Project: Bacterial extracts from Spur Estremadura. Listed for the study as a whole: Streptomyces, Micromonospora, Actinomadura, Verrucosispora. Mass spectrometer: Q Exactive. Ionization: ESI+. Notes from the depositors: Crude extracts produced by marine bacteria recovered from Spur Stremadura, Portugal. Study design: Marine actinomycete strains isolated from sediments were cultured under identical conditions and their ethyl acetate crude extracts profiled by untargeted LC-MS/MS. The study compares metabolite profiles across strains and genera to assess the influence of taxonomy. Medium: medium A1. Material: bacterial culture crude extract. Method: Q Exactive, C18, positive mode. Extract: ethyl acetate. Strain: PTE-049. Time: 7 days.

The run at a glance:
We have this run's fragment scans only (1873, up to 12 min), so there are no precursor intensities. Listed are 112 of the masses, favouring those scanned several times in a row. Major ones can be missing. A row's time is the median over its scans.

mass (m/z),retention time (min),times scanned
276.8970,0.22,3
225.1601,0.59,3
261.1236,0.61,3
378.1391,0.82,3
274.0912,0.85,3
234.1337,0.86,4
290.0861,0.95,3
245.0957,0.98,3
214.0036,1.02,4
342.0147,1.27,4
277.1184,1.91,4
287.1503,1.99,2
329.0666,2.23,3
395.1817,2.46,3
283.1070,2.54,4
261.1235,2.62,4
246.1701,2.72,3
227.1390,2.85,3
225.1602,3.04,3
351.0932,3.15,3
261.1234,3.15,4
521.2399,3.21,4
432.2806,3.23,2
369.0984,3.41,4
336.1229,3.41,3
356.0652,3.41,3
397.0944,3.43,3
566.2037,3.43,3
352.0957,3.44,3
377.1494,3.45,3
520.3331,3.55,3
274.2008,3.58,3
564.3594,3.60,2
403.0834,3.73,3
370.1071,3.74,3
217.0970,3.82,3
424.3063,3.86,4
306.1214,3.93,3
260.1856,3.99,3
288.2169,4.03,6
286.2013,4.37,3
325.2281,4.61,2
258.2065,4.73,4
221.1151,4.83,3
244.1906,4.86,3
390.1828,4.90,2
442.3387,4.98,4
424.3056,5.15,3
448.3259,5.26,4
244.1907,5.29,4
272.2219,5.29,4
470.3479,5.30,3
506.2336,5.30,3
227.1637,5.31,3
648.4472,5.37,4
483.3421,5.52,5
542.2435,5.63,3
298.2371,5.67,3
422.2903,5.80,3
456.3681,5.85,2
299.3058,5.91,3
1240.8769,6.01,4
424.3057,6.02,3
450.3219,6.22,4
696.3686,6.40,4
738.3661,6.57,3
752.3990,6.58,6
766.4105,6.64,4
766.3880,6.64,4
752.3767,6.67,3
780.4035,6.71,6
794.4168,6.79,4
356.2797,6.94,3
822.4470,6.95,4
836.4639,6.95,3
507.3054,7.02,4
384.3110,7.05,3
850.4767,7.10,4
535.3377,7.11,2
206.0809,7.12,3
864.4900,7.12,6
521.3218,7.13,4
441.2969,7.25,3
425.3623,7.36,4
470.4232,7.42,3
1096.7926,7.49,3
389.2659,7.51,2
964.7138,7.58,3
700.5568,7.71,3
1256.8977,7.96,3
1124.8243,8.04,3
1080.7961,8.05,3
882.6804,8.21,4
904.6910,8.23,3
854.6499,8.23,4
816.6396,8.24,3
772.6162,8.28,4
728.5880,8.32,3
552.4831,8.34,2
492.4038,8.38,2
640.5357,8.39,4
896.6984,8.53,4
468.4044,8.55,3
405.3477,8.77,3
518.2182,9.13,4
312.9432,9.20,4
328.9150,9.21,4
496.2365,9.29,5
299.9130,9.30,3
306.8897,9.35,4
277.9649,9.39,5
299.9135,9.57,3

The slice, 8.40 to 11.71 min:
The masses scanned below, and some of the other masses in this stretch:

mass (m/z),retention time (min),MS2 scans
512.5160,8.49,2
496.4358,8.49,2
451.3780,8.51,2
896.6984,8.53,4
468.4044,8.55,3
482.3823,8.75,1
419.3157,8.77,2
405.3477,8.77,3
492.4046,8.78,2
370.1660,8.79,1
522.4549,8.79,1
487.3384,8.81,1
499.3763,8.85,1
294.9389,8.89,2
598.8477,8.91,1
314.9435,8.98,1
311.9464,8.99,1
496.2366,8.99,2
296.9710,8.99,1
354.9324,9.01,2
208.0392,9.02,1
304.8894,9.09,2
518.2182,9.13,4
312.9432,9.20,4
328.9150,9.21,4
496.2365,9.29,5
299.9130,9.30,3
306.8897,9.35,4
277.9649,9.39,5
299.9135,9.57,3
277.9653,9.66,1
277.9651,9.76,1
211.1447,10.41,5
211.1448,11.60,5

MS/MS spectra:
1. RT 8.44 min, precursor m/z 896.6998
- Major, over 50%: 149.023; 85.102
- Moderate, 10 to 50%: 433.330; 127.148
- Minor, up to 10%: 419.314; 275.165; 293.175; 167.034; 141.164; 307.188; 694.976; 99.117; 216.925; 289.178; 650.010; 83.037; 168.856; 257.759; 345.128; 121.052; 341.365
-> Small ions: 127.148 C9H19+, 85.102 C6H13+.

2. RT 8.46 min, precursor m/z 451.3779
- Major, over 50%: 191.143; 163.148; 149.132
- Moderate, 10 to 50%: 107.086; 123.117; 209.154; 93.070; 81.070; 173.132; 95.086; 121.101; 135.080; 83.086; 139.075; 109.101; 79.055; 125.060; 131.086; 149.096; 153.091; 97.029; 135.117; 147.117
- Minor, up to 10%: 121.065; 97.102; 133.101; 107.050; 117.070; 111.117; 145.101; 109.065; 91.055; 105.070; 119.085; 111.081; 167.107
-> Peaks explained: 191.143 C13H19O+, 163.148 C12H19+, 149.132 C11H17+, 107.086 C8H11+. Ion formula probably C28H51O4+.

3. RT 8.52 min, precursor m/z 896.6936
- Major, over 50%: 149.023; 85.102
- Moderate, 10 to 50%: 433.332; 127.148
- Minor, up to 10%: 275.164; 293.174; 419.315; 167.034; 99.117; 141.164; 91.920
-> Small ions: 127.148 C9H19+, 85.102 C6H13+.

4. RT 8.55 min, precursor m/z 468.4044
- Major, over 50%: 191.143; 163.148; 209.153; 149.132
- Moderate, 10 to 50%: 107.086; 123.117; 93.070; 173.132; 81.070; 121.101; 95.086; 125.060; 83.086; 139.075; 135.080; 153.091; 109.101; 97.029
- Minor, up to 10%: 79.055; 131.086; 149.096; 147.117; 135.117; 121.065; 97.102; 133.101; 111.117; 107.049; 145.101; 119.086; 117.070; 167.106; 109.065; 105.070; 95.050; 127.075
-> Peaks explained: 209.153 C13H21O2+, 191.143 C13H19O+, 163.148 C12H19+. Ion formula C28H54NO4+; adduct and structure open.

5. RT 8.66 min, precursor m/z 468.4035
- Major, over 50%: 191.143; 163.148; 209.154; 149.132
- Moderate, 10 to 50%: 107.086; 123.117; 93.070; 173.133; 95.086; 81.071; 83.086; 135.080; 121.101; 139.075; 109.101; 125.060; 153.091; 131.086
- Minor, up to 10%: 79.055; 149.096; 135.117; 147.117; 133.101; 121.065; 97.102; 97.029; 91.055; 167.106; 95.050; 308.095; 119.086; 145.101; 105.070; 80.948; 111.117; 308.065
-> Fragment formulas: 191.143 C13H19O+, 163.148 C12H19+. Likely formula C28H50O4 ([M+NH4]+, ion C28H54NO4+).

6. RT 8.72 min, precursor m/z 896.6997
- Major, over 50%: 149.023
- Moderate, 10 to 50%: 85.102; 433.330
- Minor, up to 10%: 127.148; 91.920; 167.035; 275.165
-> Small ions: 127.148 C9H19+, 85.102 C6H13+.

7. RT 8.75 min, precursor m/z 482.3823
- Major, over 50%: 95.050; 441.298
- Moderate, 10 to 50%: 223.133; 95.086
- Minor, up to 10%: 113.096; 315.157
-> Small ions: 95.086 C7H11+, 95.050 C6H7O+.

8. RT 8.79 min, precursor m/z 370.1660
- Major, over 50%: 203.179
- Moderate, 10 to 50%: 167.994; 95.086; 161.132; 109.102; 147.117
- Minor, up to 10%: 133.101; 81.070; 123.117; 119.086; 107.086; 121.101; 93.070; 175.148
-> Assigned product ions: 203.179 C15H23+, 167.994 C7H6NS2+, 161.132 C12H17+, 147.117 C11H15+, 109.102 C8H13+, 95.086 C7H11+. Ion formula probably C22H28NS2+.

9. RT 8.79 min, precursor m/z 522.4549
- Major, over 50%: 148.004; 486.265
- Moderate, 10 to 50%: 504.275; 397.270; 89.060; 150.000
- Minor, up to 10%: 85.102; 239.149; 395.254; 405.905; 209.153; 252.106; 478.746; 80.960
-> Small ions: 89.060 C4H9O2+, 85.102 C6H13+.

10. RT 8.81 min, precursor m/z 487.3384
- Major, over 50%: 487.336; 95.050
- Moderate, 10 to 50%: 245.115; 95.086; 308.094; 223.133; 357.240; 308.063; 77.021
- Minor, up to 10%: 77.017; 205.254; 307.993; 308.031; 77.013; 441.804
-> Small ions: 95.086 C7H11+, 95.050 C6H7O+.

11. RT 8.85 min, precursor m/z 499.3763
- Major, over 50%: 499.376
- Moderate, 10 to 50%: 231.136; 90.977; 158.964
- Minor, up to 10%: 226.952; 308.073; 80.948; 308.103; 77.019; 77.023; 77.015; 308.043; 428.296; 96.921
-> Ion formula C30H52NaO4+; adduct and structure open. Another ion of the same compound would help confirm this.

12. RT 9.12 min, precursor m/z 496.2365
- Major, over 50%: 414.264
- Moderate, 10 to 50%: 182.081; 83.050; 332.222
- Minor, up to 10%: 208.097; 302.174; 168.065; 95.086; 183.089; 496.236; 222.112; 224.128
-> Fragments: 414.264 C25H36NO4+, 182.081 C9H12NO3+, 83.050 C5H7O+. Likely formula C25H37NO7S ([M+H]+, ion C25H38NO7S+).

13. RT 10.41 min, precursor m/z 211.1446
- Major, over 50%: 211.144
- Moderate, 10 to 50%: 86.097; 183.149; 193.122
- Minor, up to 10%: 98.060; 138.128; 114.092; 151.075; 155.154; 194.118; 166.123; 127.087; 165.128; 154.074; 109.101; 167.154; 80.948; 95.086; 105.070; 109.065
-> Mass differences fit CO to 183.149. Fragments: 183.149 C10H19N2O+, 151.075 C9H11O2+, 138.128 C9H16N+, 114.092 C6H12NO+, 98.060 C5H8NO+, 86.097 C5H12N+. Tentatively Cyclo(proline-leucine), CC(C)CC1NC(=O)C2CCCN2C1=O or a related isomer (C11H18N2O2, [M+H]+).
Possible structures for C11H18N2O2 [M+H]+ (probability):
Cyclo(proline-leucine), CC(C)CC1NC(=O)C2CCCN2C1=O: 0.19
CCCCC1NC(=O)C2CCCN2C1=O: 0.06
other: 0.75

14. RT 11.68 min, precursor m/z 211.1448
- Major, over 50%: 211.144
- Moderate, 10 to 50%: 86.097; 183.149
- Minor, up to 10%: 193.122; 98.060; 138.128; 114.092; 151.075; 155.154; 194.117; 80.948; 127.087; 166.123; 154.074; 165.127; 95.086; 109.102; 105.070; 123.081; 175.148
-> Mass differences fit CO to 183.149. Assigned ions: 183.149 C10H19N2O+, 138.128 C9H16N+, 98.060 C5H8NO+, 86.097 C5H12N+. Tentatively Cyclo(proline-leucine), CC(C)CC1NC(=O)C2CCCN2C1=O or a related isomer (C11H18N2O2, [M+H]+). Likely class: Carboxylic acids and derivatives.
Possible structures for C11H18N2O2 [M+H]+ (probability):
Cyclo(proline-leucine), CC(C)CC1NC(=O)C2CCCN2C1=O: 0.19
CCCCC1NC(=O)C2CCCN2C1=O: 0.06
other: 0.75

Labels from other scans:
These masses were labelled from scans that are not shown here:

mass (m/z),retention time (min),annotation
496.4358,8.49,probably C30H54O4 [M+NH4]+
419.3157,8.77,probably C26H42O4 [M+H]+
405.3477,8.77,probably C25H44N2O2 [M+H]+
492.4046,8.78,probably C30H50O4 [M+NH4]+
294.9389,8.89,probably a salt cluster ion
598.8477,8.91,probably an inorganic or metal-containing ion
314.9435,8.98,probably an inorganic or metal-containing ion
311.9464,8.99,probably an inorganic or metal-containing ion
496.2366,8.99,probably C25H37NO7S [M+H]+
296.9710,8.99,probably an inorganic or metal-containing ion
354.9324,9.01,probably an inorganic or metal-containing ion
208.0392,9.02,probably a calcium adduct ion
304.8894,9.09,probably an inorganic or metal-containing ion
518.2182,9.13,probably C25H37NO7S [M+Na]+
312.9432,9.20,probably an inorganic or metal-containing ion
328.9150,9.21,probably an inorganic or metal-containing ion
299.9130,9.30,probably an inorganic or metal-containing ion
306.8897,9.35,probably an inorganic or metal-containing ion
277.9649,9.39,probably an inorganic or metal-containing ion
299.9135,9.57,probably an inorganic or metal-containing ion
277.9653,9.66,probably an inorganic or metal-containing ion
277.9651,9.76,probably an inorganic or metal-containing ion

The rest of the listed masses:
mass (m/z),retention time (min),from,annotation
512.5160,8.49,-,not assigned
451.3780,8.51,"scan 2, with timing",probably [M+H]+ of the molecule that gives 468.4044 (C28H50O4)
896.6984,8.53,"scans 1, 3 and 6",not assigned
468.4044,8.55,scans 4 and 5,probably C28H50O4 [M+NH4]+
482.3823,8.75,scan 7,not assigned
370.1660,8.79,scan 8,tentatively C22H28NS2+
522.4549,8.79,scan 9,not assigned
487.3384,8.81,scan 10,not assigned
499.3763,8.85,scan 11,probably C30H52NaO4+
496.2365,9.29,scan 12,probably C25H37NO7S [M+H]+
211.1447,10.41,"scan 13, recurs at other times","tentatively Cyclo(proline-leucine) or an isomer, C11H18N2O2 [M+H]+ (perhaps background, or a peak's tail)"
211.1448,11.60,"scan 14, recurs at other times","tentatively Cyclo(proline-leucine) or an isomer, C11H18N2O2 [M+H]+ (perhaps background, or a peak's tail)"

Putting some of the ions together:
- At 8.55 min, 2 masses probably come from one molecule, C28H50O4: 468.4044 [M+NH4]+ and 451.3780 [M+H]+.